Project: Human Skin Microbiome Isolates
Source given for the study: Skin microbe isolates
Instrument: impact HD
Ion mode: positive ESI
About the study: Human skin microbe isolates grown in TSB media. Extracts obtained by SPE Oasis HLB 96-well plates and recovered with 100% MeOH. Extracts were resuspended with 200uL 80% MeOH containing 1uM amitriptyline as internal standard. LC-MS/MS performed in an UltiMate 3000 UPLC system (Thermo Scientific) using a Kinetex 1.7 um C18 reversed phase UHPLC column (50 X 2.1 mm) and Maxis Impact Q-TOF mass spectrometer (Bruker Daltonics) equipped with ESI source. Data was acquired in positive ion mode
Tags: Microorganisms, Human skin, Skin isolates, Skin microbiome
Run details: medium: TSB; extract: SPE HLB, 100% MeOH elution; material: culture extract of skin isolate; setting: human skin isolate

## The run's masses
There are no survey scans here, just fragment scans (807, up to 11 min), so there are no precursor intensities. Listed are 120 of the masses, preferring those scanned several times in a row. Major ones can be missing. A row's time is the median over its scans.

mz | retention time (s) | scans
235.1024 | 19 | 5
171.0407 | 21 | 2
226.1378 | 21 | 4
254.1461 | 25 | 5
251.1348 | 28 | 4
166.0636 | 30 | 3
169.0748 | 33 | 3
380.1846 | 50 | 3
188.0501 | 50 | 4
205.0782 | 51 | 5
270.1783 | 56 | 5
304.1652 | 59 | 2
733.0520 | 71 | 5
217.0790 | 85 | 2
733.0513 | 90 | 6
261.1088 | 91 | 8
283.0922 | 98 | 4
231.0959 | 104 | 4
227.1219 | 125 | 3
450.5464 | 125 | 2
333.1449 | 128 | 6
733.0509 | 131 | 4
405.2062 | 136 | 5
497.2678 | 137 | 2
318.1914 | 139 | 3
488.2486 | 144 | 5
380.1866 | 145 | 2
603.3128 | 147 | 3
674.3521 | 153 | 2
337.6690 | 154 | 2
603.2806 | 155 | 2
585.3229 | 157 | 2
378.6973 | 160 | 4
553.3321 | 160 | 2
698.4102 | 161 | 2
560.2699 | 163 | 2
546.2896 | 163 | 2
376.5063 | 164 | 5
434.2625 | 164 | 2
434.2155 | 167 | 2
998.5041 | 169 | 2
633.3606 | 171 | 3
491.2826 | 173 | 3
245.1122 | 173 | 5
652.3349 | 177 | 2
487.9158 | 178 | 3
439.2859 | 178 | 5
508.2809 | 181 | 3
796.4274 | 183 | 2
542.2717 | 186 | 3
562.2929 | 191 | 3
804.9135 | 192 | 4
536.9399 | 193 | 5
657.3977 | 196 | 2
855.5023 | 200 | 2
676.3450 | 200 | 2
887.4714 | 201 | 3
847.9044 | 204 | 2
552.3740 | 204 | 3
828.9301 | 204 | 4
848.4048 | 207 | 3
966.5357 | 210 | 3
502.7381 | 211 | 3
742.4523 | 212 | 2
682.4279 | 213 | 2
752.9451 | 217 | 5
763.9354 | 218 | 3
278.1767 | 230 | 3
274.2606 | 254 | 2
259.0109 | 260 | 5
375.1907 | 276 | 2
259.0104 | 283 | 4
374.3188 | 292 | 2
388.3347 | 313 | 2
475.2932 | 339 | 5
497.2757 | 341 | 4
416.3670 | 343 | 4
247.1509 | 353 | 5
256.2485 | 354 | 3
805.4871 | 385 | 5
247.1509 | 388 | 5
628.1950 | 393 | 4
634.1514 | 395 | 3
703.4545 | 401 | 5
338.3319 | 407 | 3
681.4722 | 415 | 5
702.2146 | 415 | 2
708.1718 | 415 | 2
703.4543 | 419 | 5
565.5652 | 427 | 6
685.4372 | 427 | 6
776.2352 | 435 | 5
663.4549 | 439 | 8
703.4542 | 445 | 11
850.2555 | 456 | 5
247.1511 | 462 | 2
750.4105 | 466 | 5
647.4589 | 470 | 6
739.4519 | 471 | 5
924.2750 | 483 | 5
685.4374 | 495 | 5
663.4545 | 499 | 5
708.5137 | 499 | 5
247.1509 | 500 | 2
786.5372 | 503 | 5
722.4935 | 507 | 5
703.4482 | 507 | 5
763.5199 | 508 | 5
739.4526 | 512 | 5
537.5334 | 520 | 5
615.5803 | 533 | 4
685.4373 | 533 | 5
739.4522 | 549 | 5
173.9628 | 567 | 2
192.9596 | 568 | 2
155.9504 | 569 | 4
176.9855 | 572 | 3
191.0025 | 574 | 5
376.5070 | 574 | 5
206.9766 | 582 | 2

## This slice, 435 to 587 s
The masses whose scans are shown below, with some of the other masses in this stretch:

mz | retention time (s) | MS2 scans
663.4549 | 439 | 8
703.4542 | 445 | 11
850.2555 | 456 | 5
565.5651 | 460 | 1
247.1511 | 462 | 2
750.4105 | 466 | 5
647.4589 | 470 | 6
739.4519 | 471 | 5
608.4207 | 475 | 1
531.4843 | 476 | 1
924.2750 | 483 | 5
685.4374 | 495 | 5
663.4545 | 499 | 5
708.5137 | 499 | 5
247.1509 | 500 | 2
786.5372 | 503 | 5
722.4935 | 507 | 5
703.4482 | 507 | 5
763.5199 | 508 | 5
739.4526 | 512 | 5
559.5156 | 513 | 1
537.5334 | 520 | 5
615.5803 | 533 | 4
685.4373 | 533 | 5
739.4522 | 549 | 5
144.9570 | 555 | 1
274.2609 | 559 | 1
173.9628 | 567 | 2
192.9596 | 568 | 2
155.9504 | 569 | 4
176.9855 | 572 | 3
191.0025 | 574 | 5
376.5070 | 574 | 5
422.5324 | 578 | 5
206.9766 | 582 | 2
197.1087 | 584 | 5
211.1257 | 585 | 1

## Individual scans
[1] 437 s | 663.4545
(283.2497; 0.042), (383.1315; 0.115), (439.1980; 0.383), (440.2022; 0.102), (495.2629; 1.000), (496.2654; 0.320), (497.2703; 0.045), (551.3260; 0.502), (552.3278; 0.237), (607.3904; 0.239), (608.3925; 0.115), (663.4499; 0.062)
Composition C42H64O4P+; not identified further. This scan alone may not settle the call.

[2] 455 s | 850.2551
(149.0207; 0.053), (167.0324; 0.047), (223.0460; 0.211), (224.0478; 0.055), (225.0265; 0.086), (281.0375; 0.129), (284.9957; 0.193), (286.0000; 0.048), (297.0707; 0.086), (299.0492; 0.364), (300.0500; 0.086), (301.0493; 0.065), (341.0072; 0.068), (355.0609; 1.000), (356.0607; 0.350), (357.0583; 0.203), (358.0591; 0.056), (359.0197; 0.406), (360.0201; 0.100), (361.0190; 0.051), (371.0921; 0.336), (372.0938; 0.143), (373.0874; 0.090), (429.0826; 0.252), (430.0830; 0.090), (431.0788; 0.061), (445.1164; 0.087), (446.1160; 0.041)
Ion formula probably C42H44NO18+. Another ion of the same compound would help confirm this.
Peaks: 281.0375 C8H11NO10+•; 284.9957 C6H7NO12+•; 356.0607 C14H14NO10+; 361.0190 C16H9O10+; 371.0921 C23H15O5+; 429.0826 C21H17O10+

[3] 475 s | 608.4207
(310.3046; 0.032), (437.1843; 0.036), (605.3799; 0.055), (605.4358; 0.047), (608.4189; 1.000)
Ion formula probably C31H64NO6P2+. This scan alone may not settle the call.

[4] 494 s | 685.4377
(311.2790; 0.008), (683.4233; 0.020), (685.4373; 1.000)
Composition C42H63NaO4P+; not identified further. Another ion of the same compound would help confirm this.

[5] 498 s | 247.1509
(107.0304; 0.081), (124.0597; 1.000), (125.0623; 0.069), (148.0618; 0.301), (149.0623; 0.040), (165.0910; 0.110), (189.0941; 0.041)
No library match. No confident formula.

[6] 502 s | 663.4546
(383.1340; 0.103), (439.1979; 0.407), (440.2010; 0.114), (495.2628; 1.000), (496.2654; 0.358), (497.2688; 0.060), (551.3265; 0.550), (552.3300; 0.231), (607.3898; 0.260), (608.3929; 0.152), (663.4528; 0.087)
Composition C42H64O4P+; not identified further. This scan alone may not settle the call.

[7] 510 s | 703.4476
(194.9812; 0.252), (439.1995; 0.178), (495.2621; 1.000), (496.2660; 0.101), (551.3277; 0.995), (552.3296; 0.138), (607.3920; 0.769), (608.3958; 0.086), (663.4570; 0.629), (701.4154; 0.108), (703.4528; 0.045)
Ion formula probably C42H65NaO5P+.
Peaks: 194.9812 C6H5NaO4P+; 439.1995 C24H33NaO4P+; 495.2621 C28H41NaO4P+; 607.3920 C38H56O4P+ (loss of C4H9NaO); 703.4528 C42H65NaO5P+ precursor

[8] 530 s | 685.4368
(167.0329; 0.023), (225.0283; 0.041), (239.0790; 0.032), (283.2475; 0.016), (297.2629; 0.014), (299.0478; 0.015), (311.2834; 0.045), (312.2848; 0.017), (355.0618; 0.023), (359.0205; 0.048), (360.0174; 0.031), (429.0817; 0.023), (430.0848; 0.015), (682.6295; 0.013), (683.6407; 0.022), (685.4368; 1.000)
Ion formula probably C42H63NaO4P+. Another ion of the same compound would help confirm this.

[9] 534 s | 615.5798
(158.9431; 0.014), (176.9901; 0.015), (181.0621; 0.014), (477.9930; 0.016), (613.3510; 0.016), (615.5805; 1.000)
Ion formula probably C38H76N2NaO2+. This scan alone may not settle the call.

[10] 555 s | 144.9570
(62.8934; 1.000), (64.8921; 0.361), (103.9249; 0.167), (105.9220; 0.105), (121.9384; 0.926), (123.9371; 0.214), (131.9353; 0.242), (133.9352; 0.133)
Likely inorganic or metal-containing ion.

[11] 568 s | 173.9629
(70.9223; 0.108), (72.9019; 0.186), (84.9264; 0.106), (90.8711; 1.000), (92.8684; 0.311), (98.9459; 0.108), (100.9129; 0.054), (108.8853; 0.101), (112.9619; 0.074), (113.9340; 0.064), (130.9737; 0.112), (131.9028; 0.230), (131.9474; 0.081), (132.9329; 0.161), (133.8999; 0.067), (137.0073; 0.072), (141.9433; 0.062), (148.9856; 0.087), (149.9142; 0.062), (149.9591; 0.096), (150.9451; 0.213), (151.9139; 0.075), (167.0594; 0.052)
Likely inorganic or metal-containing ion.

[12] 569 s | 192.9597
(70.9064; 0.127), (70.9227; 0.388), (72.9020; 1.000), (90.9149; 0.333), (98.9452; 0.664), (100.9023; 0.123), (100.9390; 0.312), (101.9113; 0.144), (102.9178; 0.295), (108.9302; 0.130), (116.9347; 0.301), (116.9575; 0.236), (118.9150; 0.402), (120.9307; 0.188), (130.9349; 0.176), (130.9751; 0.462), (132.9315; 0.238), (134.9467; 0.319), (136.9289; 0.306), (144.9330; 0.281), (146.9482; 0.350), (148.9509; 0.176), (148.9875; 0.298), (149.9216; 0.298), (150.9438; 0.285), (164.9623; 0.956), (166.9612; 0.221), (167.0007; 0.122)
Likely inorganic or metal-containing ion.

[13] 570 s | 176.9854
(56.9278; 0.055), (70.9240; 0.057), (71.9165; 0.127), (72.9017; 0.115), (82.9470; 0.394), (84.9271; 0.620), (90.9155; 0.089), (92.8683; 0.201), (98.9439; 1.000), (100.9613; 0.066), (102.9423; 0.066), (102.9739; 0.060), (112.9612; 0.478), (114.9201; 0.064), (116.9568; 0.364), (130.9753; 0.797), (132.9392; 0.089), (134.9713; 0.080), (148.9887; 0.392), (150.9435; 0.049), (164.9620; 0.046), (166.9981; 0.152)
Likely inorganic or metal-containing ion.

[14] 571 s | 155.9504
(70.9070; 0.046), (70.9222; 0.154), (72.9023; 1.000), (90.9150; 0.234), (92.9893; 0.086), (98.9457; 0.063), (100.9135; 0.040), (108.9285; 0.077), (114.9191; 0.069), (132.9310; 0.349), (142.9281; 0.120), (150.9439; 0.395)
Likely inorganic or metal-containing ion.

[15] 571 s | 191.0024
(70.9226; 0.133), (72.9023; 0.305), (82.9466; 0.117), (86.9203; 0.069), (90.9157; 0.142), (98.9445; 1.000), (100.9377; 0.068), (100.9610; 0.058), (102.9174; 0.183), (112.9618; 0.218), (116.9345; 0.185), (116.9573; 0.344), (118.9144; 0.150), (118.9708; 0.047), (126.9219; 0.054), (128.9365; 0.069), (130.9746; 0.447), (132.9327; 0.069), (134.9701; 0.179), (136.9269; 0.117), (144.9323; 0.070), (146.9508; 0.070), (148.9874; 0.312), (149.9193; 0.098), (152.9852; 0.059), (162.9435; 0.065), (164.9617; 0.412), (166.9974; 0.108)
Likely inorganic or metal-containing ion.

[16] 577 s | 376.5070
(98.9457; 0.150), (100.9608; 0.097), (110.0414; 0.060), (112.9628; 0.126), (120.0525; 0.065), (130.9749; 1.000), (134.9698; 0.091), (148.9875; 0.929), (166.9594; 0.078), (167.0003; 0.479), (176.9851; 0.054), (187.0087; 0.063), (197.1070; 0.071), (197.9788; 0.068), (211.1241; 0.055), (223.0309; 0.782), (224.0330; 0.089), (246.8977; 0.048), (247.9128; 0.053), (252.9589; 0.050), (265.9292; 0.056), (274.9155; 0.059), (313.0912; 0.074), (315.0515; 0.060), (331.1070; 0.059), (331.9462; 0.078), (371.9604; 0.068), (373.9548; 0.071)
Likely inorganic or metal-containing ion. This scan alone may not settle the call.

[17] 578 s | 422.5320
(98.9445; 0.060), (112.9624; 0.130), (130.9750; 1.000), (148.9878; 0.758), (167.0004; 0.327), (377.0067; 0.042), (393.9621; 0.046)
Likely inorganic or metal-containing ion.

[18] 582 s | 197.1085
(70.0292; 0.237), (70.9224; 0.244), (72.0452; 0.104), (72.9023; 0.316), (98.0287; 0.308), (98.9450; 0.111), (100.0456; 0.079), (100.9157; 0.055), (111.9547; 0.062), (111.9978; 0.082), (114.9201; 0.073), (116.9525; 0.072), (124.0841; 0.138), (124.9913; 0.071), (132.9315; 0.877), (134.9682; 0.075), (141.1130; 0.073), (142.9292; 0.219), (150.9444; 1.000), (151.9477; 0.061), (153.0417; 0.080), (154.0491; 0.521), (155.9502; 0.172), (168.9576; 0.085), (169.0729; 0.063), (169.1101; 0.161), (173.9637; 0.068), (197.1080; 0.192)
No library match. No confident formula.

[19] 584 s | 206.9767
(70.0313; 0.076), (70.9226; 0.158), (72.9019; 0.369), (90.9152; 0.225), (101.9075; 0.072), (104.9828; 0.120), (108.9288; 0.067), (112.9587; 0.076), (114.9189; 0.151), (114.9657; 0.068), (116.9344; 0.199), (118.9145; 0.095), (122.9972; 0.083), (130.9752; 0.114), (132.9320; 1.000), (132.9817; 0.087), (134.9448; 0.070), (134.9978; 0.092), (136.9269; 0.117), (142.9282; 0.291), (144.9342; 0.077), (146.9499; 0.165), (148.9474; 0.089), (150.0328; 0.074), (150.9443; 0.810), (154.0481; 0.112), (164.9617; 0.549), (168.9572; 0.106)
Likely inorganic or metal-containing ion.

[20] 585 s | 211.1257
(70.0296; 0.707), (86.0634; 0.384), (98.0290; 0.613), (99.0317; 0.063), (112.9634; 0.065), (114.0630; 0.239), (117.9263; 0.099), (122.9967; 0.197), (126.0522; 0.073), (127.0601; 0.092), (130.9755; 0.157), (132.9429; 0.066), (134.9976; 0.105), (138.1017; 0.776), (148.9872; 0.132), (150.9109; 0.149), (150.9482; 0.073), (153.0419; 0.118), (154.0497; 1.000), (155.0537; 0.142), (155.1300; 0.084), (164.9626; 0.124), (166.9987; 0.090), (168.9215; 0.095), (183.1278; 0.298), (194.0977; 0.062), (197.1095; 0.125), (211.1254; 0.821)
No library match. No confident formula.

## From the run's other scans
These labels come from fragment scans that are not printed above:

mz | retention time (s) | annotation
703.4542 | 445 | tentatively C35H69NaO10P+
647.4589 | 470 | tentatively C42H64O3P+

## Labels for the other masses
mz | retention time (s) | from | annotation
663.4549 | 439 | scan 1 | probably C42H64O4P+
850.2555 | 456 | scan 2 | tentatively C42H44NO18+
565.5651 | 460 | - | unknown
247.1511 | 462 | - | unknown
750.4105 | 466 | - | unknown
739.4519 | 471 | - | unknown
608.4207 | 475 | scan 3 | tentatively C31H64NO6P2+
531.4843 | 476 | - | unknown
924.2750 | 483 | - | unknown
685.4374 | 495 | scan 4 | probably C42H63NaO4P+
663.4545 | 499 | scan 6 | probably C42H64O4P+
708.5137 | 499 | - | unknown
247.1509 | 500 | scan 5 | unknown
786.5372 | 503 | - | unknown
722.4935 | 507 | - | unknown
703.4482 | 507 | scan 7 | tentatively C42H65NaO5P+
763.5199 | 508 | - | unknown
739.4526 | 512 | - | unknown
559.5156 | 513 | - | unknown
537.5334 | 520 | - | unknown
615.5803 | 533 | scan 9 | tentatively C38H76N2NaO2+
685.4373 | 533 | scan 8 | tentatively C42H63NaO4P+
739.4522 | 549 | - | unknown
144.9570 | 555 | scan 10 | probably an inorganic or metal-containing ion
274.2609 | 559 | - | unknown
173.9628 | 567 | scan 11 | probably an inorganic or metal-containing ion
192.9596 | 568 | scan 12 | probably an inorganic or metal-containing ion
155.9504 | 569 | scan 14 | probably an inorganic or metal-containing ion
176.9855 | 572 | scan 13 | probably an inorganic or metal-containing ion
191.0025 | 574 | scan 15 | probably an inorganic or metal-containing ion
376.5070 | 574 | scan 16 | probably an inorganic or metal-containing ion
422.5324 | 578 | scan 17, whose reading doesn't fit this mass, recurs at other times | unknown (perhaps background, or a peak's tail)
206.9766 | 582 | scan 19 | probably an inorganic or metal-containing ion
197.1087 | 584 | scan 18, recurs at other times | unknown (perhaps background, or a peak's tail)
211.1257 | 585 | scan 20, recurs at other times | unknown (perhaps background, or a peak's tail)